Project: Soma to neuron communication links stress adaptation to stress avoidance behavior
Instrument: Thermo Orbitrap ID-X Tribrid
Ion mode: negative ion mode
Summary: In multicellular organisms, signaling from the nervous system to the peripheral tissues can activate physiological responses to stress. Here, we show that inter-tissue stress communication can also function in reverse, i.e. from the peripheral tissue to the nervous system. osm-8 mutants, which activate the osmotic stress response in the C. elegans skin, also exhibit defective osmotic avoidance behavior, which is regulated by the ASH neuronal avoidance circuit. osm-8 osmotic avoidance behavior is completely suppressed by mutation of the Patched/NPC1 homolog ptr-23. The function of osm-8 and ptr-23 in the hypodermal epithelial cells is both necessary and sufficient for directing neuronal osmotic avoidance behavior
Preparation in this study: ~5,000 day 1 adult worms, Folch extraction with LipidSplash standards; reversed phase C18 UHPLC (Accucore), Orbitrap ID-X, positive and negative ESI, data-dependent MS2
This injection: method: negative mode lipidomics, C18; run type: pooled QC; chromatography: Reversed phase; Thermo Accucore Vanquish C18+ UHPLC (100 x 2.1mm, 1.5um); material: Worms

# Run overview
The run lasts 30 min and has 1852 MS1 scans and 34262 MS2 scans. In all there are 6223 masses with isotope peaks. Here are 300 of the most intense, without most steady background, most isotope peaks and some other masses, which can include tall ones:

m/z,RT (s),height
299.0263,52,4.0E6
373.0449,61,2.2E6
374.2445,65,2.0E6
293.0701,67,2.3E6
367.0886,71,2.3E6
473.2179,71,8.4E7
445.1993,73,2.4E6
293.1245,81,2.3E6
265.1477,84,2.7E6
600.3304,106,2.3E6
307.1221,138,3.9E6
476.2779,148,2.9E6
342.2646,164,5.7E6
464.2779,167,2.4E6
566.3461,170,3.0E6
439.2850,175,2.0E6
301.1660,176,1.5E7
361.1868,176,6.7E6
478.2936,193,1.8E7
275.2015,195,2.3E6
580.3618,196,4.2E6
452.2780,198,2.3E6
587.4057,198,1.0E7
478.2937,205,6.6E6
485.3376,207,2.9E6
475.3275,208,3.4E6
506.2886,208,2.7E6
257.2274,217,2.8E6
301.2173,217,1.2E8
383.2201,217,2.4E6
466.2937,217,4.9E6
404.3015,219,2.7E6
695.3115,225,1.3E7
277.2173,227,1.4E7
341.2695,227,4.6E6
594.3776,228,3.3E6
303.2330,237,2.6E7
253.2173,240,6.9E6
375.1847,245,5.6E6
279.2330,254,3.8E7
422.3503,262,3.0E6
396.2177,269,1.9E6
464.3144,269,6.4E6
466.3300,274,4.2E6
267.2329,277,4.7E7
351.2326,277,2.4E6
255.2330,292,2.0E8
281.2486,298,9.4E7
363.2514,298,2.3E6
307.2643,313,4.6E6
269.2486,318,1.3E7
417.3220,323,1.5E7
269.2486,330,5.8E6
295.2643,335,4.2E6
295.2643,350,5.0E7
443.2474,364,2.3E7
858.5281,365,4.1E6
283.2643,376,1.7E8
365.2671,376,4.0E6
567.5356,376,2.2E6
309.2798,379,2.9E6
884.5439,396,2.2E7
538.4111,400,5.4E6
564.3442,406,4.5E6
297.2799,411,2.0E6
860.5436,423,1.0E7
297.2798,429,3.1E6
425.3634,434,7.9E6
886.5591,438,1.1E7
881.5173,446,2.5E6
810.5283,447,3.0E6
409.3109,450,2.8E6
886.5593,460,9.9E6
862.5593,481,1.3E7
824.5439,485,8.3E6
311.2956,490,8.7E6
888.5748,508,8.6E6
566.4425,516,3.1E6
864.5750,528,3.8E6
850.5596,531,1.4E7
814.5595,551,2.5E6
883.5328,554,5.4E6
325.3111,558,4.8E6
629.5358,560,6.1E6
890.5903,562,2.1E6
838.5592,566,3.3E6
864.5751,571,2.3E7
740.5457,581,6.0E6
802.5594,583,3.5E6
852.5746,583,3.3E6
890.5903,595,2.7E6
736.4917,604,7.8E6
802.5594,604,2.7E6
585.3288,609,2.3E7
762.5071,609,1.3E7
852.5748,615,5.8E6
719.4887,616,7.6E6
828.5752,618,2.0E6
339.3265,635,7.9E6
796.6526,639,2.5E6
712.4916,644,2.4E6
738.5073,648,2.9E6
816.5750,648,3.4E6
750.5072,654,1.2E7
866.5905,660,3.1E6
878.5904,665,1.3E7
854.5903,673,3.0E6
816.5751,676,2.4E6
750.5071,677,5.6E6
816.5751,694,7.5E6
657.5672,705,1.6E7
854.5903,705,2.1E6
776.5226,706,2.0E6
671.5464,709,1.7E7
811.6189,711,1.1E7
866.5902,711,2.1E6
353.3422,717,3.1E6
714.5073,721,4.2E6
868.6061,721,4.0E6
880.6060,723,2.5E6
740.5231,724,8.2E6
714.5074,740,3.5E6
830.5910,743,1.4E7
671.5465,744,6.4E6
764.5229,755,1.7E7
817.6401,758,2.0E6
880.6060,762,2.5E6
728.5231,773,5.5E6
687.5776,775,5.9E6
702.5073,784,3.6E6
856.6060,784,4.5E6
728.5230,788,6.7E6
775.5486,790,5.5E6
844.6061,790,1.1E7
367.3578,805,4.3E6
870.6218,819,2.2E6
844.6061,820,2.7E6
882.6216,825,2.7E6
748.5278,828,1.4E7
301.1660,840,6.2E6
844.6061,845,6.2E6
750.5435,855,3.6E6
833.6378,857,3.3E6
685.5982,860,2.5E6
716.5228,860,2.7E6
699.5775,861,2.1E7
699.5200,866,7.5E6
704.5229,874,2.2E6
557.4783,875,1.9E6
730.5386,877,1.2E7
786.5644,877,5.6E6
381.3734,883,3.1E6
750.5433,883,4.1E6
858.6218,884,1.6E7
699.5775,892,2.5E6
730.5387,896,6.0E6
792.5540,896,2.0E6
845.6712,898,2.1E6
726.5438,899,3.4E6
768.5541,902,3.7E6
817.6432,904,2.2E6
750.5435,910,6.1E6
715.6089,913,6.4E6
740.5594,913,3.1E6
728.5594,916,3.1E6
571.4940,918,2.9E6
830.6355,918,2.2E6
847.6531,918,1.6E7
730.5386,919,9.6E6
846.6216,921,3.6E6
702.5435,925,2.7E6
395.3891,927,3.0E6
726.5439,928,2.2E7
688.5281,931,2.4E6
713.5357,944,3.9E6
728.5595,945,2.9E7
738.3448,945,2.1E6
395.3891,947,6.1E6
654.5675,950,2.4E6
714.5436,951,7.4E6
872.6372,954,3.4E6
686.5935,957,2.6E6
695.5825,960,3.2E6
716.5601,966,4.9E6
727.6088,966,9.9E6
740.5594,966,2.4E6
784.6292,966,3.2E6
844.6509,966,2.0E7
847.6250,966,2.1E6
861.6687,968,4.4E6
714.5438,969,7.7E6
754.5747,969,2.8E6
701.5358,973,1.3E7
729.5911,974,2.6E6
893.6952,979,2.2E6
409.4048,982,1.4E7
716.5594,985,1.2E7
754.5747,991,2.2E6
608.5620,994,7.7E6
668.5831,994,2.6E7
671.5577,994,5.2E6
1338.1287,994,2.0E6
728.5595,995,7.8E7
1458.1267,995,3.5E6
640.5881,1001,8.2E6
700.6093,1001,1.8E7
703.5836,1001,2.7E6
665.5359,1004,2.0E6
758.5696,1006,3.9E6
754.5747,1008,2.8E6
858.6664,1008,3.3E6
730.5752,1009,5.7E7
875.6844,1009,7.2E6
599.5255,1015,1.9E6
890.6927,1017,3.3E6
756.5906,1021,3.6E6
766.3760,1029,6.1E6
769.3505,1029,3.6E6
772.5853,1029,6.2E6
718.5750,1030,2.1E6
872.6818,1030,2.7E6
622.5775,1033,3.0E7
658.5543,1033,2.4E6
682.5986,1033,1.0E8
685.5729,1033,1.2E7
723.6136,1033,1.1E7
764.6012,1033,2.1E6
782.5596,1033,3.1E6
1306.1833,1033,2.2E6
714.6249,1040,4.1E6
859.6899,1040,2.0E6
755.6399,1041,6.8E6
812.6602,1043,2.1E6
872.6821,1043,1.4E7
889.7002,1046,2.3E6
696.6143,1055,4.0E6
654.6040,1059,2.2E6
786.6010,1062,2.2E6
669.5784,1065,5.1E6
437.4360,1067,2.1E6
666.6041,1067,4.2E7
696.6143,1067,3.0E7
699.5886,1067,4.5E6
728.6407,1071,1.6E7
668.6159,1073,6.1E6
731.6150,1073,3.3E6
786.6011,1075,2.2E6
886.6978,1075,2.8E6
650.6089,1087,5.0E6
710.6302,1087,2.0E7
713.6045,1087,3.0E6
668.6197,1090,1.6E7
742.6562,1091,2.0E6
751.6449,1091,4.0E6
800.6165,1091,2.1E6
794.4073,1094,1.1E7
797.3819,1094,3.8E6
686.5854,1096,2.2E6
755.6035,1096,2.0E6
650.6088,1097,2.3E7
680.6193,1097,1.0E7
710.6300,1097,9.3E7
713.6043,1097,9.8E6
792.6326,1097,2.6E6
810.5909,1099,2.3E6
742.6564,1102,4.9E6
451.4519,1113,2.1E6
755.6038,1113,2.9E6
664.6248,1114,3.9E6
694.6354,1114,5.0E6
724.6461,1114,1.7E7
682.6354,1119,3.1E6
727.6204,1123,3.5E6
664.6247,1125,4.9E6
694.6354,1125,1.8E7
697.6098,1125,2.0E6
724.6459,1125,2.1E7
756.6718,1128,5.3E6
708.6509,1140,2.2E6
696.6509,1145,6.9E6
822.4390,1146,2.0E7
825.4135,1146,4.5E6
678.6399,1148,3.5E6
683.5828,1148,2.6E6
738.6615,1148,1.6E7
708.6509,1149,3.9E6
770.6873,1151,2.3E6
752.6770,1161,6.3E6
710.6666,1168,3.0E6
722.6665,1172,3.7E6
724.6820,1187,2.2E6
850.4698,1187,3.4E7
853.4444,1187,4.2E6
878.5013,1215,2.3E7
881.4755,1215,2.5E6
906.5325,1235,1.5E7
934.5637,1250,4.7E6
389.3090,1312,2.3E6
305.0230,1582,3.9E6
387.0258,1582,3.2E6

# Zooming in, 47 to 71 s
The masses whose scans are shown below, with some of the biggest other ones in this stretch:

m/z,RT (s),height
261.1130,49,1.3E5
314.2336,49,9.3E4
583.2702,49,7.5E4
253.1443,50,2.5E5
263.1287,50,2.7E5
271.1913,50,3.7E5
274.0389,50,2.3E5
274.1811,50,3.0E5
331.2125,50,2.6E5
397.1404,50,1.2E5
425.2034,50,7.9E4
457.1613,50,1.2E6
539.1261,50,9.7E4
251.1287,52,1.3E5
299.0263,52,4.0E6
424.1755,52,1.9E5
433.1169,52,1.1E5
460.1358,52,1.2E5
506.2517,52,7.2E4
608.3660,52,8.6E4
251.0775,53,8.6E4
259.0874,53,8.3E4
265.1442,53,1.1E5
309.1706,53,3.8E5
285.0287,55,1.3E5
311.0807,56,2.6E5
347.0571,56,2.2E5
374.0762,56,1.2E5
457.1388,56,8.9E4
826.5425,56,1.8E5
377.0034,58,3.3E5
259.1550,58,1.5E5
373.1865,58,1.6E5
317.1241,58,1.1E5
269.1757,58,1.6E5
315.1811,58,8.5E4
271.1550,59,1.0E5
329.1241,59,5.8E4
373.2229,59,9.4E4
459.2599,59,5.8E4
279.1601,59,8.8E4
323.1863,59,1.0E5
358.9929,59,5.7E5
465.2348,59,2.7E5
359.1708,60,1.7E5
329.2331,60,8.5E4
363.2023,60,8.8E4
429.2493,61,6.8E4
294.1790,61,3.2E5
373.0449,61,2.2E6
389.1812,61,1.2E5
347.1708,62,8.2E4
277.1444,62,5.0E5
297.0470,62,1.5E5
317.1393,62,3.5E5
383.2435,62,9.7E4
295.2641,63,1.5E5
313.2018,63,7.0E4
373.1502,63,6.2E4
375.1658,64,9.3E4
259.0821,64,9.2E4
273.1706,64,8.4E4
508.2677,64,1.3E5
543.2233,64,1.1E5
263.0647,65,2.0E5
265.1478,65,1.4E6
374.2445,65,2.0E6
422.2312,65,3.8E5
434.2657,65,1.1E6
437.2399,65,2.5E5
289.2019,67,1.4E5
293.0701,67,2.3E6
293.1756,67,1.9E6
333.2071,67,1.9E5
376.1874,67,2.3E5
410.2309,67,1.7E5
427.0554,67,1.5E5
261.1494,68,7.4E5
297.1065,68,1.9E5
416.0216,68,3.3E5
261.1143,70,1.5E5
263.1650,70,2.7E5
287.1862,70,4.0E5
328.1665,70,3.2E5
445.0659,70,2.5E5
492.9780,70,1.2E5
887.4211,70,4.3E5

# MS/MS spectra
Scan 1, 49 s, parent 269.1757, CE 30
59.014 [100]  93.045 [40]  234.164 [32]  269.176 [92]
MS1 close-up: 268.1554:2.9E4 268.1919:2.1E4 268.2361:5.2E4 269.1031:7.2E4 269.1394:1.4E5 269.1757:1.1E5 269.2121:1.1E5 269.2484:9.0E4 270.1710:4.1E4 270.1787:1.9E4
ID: Ion C15H25O4-, likely [M-H]- of C15H26O4; structure open. Confidence 0.70. The spectrum may be mixed.
Peak formulas, by exact mass: 59.014 C2H3O2- | 269.176 C15H25O4- (precursor)

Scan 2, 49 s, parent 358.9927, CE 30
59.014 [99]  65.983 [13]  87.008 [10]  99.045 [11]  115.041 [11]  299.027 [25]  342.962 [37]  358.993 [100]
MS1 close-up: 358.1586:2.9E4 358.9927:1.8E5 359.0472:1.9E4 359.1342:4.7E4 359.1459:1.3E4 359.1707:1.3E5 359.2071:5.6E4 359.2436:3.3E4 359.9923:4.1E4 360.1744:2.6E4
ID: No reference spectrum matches. Candidate ion formulas, none certain: C9H11O13S-, score 0.65; C13H12ClN2O4S2-, score 0.34. If right, neutral C9H12O13S, [M-H]-. Under C9H11O13S-: assigned product ions: 342.962 C8H7O13S-, 99.045 C5H7O2-, 87.008 C3H3O3-, 59.014 C2H3O2-. The spectrum may be mixed.

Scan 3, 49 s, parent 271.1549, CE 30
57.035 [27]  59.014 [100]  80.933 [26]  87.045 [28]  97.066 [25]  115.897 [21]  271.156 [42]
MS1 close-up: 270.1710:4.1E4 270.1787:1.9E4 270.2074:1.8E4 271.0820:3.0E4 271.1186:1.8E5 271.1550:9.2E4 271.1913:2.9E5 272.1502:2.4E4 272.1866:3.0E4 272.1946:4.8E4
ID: Ion formula probably C14H23O5-. Confidence 0.80. The spectrum may be mixed.
Peak formulas, by exact mass: 57.035 C3H5O- | 59.014 C2H3O2- | 87.045 C4H7O2- (C10H16O3 lost) | 97.066 C6H9O- (C8H14O4 lost) | 271.156 C14H23O5- (precursor)

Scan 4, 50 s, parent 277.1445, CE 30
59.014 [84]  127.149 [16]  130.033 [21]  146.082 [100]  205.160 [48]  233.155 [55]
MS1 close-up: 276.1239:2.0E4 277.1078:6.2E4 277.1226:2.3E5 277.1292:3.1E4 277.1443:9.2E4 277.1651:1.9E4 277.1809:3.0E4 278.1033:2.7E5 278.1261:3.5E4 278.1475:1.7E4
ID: Ion formula probably C16H21O4-. Confidence 0.85. The spectrum may be mixed.
Peak formulas, by exact mass: 59.014 C2H3O2- | 205.160 C14H21O- (C2O3 lost) | 233.155 C15H21O2- (CO2 lost)

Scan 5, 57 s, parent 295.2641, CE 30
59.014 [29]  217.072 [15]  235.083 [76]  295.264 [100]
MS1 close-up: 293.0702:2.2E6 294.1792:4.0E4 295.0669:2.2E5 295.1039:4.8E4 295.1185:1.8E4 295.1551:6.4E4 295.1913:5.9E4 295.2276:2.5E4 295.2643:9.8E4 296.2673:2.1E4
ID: Ion formula probably C19H35O2-. This scan alone may not settle the call. The spectrum may be mixed.

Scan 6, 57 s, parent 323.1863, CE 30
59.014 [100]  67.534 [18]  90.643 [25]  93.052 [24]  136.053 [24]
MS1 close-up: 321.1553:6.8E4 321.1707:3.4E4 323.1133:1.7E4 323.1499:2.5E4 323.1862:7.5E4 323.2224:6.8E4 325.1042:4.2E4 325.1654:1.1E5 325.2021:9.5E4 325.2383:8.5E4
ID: Ion formula probably C18H27O5-. Confidence 0.85. The spectrum may be mixed.
Peak formulas, by exact mass: 59.014 C2H3O2- | 136.053 C8H8O2-•

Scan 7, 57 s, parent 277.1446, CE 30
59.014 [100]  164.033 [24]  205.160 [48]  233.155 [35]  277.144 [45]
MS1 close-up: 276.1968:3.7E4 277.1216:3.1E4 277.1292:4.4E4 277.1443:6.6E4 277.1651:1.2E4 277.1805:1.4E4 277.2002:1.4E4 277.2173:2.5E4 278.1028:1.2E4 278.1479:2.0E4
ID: Composition C16H21O4-; not identified further. Confidence 0.95.
Peak formulas, by exact mass: 59.014 C2H3O2- | 205.160 C14H21O- (C2O3 lost) | 233.155 C15H21O2- (CO2 lost) | 277.144 C16H21O4- (precursor)

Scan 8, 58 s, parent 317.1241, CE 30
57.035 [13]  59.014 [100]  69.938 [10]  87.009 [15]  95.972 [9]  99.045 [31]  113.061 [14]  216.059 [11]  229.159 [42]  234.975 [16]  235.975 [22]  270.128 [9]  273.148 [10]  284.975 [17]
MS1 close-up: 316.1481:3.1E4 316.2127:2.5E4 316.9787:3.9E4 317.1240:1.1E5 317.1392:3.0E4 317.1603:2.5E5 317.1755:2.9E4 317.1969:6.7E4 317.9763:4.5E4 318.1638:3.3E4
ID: Ion formula probably C14H21O8-. This scan alone may not settle the call. Confidence 0.82. The spectrum may be mixed.
Peak formulas, by exact mass: 57.035 C3H5O- | 59.014 C2H3O2- | 87.009 C3H3O3- | 99.045 C5H7O2- | 113.061 C6H9O2-

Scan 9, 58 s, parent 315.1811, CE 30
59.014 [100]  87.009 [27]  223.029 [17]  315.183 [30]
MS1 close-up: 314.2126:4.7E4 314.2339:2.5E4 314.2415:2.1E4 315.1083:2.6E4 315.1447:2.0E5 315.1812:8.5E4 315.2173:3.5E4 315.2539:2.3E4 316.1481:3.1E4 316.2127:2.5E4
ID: Composition C16H27O6-; not identified further. Confidence 0.93.
Peak formulas, by exact mass: 59.014 C2H3O2- | 87.009 C3H3O3- | 315.183 C16H27O6- (precursor)

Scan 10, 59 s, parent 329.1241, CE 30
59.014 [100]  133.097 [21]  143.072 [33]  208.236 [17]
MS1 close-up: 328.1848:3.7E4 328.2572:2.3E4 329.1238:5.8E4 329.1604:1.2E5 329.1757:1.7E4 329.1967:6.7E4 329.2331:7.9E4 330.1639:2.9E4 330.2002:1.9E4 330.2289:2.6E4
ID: Ion formula probably C15H21O8-. Confidence 0.63. The spectrum may be mixed.
Peak formulas, by exact mass: 59.014 C2H3O2- | 143.072 C7H11O3- (C8H10O5 lost)

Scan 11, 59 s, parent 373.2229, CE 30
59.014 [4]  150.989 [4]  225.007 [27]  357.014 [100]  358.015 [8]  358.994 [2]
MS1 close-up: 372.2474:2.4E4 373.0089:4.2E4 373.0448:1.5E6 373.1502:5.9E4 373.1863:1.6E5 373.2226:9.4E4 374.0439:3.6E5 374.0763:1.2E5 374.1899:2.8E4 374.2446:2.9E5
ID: Ion formula probably C19H33O7-. Another ion of the same compound would help confirm this. Much of the strong signal is not assigned to this ion. The spectrum may be mixed.

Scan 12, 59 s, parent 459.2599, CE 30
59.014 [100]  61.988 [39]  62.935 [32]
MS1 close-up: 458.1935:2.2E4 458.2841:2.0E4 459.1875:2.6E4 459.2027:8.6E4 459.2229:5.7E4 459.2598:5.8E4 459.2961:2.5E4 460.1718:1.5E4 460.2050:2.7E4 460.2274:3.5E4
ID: Composition C23H39O9-; not identified further. Another ion of the same compound would help confirm this. Confidence 0.91.
Peak formulas, by exact mass: 59.014 C2H3O2-

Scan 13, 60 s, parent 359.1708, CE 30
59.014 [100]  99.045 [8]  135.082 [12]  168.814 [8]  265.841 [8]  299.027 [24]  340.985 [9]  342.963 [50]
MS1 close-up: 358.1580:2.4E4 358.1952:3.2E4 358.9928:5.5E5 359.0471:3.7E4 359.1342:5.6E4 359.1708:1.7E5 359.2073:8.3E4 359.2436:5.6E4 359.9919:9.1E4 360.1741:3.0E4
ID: Composition C17H27O8-; not identified further. This scan alone may not settle the call. Confidence 0.97. The spectrum may be mixed.
Peak formulas, by exact mass: 59.014 C2H3O2- | 99.045 C5H7O2- | 135.082 C9H11O-

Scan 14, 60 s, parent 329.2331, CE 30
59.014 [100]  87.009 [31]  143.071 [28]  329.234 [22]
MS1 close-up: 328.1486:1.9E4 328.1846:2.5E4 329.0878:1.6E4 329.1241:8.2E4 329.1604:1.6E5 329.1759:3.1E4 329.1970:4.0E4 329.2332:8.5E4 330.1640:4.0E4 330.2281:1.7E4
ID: Ion formula probably C18H33O5-. Confidence 0.57. The spectrum may be mixed.
Peak formulas, by exact mass: 59.014 C2H3O2- | 87.009 C3H3O3- | 143.071 C7H11O3- (C11H22O2 lost) | 329.234 C18H33O5- (precursor)

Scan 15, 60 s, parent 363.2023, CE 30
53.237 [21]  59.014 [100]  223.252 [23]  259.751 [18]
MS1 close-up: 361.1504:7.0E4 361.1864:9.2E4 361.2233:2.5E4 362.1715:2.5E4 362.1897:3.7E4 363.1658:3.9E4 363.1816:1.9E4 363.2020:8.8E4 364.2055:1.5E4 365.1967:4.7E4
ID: Ion formula probably C17H31O8-. Confidence 0.85.
Peak formulas, by exact mass: 59.014 C2H3O2-

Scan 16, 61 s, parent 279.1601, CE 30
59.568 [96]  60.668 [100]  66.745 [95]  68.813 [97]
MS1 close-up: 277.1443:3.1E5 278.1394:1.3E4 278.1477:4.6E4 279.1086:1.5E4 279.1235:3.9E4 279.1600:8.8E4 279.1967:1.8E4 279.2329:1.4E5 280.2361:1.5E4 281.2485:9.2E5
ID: Ion formula probably C16H23O4-. Another ion of the same compound would help confirm this. The spectrum may be mixed.

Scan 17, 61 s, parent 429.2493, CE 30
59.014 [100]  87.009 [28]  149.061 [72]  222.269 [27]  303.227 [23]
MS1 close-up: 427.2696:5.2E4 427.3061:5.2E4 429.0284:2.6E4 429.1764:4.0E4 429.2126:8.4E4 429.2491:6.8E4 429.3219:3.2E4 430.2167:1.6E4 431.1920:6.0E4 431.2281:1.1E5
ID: Ion formula probably C22H37O8-. This scan alone may not settle the call. Confidence 0.88. The spectrum may be mixed.
Peak formulas, by exact mass: 59.014 C2H3O2- | 87.009 C3H3O3- | 149.061 C9H9O2-

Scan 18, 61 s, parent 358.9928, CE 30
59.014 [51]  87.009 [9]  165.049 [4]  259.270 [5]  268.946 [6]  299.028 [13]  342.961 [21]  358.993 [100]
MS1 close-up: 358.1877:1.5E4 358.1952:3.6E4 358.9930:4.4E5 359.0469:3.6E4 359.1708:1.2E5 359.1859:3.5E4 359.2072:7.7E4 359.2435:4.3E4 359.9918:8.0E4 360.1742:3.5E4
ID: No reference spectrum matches. Candidate ion formulas, none certain: C13H12ClN2O4S2-, score 0.56. If right, neutral C13H13ClN2O4S2, [M-H]-. Under C13H12ClN2O4S2-: fragments: 342.961 C12H8ClN2O4S2-, 268.946 C6H6ClN2O4S2-, 165.049 C8H9N2S-, 87.009 C3H3O3-, 59.014 C2H3O2-.

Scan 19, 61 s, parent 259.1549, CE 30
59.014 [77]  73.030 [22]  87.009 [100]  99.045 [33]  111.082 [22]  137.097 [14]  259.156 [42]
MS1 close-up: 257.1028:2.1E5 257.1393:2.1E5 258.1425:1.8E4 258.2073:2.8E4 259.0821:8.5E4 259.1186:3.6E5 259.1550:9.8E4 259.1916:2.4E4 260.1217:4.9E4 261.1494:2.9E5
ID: Composition C13H23O5-; not identified further. Confidence 1.00.
Peak formulas, by exact mass: 59.014 C2H3O2- | 73.030 C3H5O2- (C10H18O3 lost) | 87.009 C3H3O3- (C10H20O2 lost) | 99.045 C5H7O2- (C8H16O3 lost) | 111.082 C7H11O- (C6H12O4 lost) | 137.097 C9H13O- (C4H10O4 lost) | 259.156 C13H23O5- (precursor)

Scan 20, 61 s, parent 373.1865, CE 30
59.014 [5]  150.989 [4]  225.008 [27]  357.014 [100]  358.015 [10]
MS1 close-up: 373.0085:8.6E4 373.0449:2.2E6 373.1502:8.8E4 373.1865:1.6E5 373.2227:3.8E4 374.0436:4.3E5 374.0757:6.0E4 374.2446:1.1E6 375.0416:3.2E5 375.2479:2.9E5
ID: Ion formula probably C18H29O8-. Another ion of the same compound would help confirm this. Much of the strong signal is not assigned to this ion. The spectrum may be mixed.

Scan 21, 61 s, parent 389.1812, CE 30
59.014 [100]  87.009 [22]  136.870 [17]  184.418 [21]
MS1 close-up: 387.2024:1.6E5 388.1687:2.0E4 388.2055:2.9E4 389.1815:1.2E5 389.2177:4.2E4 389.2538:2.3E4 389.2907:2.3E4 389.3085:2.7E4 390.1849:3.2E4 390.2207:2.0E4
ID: Composition C18H29O9-; not identified further. Confidence 0.91.
Peak formulas, by exact mass: 59.014 C2H3O2- | 87.009 C3H3O3-

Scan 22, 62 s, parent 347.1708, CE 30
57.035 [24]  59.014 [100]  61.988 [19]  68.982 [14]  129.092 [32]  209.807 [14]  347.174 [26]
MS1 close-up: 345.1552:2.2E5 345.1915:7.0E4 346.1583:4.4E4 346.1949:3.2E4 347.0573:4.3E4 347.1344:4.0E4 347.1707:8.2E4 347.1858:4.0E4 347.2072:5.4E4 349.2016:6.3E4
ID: Ion formula probably C16H27O8-. This scan alone may not settle the call. Confidence 0.89. The spectrum may be mixed.
Peak formulas, by exact mass: 57.035 C3H5O- | 59.014 C2H3O2- | 129.092 C7H13O2- | 347.174 C16H27O8- (precursor)

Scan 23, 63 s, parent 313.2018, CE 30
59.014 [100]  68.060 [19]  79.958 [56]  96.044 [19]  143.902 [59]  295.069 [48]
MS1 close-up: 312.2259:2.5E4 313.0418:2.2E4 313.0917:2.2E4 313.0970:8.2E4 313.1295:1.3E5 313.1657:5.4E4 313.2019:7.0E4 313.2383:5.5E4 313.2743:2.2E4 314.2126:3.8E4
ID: Ion formula probably C17H29O5-. This scan alone may not settle the call. The spectrum may be mixed.

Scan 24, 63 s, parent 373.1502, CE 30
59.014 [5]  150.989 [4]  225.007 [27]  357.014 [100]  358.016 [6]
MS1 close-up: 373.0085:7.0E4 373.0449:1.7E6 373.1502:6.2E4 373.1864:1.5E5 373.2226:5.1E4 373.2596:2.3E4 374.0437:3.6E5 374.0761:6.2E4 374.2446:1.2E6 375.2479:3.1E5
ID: Ion formula probably C17H25O9-. Another ion of the same compound would help confirm this. Much of the strong signal is not assigned to this ion. The spectrum may be mixed.

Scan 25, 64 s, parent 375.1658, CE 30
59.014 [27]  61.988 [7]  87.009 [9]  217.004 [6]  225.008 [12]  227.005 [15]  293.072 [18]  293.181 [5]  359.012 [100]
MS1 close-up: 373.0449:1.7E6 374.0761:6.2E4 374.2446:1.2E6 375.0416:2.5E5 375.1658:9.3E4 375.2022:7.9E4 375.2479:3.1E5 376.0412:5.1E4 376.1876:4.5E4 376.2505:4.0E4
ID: Ion formula probably C17H27O9-. This scan alone may not settle the call. The spectrum may be mixed.

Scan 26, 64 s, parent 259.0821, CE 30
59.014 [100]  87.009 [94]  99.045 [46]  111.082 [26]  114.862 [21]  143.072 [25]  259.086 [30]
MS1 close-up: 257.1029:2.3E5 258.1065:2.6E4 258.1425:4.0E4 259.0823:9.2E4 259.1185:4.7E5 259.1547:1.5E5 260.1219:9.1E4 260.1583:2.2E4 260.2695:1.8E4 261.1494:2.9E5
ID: Composition C11H15O7-; not identified further. Confidence 0.99.
Peak formulas, by exact mass: 59.014 C2H3O2- | 87.009 C3H3O3- (C8H12O4 lost) | 99.045 C5H7O2- (C6H8O5 lost) | 111.082 C7H11O- (C4H4O6 lost) | 143.072 C7H11O3- (C4H4O4 lost)

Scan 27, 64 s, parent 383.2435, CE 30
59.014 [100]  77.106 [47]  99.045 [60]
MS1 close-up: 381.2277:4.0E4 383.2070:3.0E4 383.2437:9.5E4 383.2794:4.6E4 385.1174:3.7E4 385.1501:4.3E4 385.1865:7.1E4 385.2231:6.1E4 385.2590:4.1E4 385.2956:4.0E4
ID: Composition C21H35O6-; not identified further. Confidence 0.94.
Peak formulas, by exact mass: 59.014 C2H3O2- | 99.045 C5H7O2-

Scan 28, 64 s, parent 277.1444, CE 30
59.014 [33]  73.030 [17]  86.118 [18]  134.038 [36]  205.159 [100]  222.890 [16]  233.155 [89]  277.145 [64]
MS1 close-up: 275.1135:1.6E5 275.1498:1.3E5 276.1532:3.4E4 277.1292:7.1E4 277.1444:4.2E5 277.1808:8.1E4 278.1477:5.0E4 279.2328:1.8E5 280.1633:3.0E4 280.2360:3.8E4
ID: Ion C16H21O4-, likely [M-H]- of C16H22O4; structure open. Confidence 0.91.
Peak formulas, by exact mass: 59.014 C2H3O2- | 73.030 C3H5O2- | 134.038 C8H6O2-• | 205.159 C14H21O- (C2O3 lost) | 233.155 C15H21O2- (CO2 lost) | 277.145 C16H21O4- (precursor)
Chance of each structure for C16H22O4 [M-H]-: CC1(C)CCCC2(C)C3C(=CCC12)C(=O)OC3OC=O: 11% | Octyl hydrogen phthalate, CCCCCCCCOC(=O)c1ccccc1C(=O)O: 3% | CC1=C(C(=O)C(=O)O)C(C)(C=O)CC2CC(C)(C)CC12: 3% | something else: 83%

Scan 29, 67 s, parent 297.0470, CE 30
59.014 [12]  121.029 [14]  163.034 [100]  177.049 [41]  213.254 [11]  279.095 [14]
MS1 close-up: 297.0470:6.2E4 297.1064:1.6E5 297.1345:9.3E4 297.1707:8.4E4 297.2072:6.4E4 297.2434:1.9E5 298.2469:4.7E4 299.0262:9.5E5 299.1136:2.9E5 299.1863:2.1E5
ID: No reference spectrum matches. Candidate ion formulas, none certain: C13H14ClN2O2S-, score 0.52. If right, neutral C13H15ClN2O2S, [M-H]-. Under C13H14ClN2O2S-: fragment formulas: 177.049 C9H9N2S-, 163.034 C8H7N2S-, 121.029 C7H5O2-, 59.014 C2H3O2-. The spectrum may be mixed.

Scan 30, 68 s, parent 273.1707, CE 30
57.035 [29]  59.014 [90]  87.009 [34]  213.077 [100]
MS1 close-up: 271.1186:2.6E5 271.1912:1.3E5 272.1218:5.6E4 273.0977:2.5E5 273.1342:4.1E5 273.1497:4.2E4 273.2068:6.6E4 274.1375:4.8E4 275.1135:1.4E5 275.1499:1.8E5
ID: Ion C14H25O5-, likely [M+HCOO]- of C13H24O3; structure open. Confidence 0.78.
Peak formulas, by exact mass: 57.035 C3H5O- | 59.014 C2H3O2- | 87.009 C3H3O3- (C11H22O2 lost)

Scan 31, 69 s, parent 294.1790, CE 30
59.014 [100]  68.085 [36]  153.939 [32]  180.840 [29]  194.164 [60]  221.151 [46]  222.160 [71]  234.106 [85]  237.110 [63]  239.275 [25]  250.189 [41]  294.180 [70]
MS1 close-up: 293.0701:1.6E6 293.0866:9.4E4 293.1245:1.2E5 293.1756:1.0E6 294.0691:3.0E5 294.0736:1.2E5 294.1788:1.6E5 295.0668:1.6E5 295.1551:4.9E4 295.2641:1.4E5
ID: Composition C17H25O4-; not identified further. The selected precursor is its M+1 isotope peak. The spectrum may be mixed.

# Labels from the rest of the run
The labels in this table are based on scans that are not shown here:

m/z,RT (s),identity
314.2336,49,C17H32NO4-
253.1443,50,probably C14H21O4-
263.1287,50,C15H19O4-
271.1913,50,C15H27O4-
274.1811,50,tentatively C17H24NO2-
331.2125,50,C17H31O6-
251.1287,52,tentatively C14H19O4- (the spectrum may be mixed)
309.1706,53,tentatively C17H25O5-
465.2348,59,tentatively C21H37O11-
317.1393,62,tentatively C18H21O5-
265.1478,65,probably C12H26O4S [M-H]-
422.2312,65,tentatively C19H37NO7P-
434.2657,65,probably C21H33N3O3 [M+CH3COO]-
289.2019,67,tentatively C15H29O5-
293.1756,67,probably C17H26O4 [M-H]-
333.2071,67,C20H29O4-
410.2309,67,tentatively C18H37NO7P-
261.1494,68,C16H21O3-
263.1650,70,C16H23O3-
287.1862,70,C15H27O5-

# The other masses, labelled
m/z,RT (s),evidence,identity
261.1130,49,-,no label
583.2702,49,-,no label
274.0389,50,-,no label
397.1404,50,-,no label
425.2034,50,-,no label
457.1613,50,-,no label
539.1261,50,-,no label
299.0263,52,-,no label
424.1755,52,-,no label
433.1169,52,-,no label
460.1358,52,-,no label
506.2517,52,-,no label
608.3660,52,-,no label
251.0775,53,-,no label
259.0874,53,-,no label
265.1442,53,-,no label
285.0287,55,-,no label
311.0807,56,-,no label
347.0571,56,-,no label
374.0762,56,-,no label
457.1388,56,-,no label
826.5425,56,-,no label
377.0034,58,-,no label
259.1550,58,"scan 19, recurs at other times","C13H23O5- (perhaps background, or a peak's tail)"
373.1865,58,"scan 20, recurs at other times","tentatively C18H29O8- (the spectrum may be mixed) (perhaps background, or a peak's tail)"
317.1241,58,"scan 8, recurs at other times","tentatively C14H21O8- (the spectrum may be mixed) (perhaps background, or a peak's tail)"
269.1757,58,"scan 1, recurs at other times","probably C15H26O4 [M-H]- (the spectrum may be mixed) (perhaps background, or a peak's tail)"
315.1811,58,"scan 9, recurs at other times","C16H27O6- (perhaps background, or a peak's tail)"
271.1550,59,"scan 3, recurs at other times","tentatively C14H23O5- (the spectrum may be mixed) (perhaps background, or a peak's tail)"
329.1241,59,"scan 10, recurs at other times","tentatively C15H21O8- (the spectrum may be mixed) (perhaps background, or a peak's tail)"
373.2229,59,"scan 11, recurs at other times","tentatively C19H33O7- (the spectrum may be mixed) (perhaps background, or a peak's tail)"
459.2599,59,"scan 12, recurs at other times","probably C23H39O9- (perhaps background, or a peak's tail)"
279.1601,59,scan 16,tentatively C16H23O4- (the spectrum may be mixed)
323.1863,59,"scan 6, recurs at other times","tentatively C18H27O5- (the spectrum may be mixed) (perhaps background, or a peak's tail)"
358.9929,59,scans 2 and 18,no label
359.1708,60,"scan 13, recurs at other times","probably C17H27O8- (the spectrum may be mixed) (perhaps background, or a peak's tail)"
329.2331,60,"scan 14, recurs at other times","tentatively C18H33O5- (the spectrum may be mixed) (perhaps background, or a peak's tail)"
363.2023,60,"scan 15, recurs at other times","tentatively C17H31O8- (perhaps background, or a peak's tail)"
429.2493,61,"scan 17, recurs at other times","tentatively C22H37O8- (the spectrum may be mixed) (perhaps background, or a peak's tail)"
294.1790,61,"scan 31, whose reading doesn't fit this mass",no label
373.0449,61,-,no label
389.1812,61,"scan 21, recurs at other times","C18H29O9- (perhaps background, or a peak's tail)"
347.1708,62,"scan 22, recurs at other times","tentatively C16H27O8- (the spectrum may be mixed) (perhaps background, or a peak's tail)"
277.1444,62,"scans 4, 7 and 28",probably C16H22O4 [M-H]-
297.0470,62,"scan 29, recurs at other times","no label (perhaps background, or a peak's tail)"
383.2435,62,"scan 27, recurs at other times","C21H35O6- (perhaps background, or a peak's tail)"
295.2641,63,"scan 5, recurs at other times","tentatively C19H35O2- (the spectrum may be mixed) (perhaps background, or a peak's tail)"
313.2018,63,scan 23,tentatively C17H29O5- (the spectrum may be mixed)
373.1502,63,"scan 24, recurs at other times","tentatively C17H25O9- (the spectrum may be mixed) (perhaps background, or a peak's tail)"
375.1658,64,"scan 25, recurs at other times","tentatively C17H27O9- (the spectrum may be mixed) (perhaps background, or a peak's tail)"
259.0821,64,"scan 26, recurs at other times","C11H15O7- (perhaps background, or a peak's tail)"
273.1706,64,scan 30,probably C13H24O3 [M+HCOO]-
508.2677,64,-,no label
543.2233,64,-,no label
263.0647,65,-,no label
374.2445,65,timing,probably [M-H]- of the molecule that gives 434.2657 (C21H33N3O3)
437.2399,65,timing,probably [M+NO3]- of the molecule that gives 434.2657 (C21H33N3O3)
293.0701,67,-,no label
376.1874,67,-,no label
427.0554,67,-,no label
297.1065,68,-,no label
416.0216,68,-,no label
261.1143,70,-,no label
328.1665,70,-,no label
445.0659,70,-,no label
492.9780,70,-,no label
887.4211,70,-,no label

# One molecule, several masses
- At 65 s, 3 masses probably come from one molecule, C21H33N3O3: 434.2657 [M+CH3COO]-, 374.2445 [M-H]- and 437.2399 [M+NO3]-.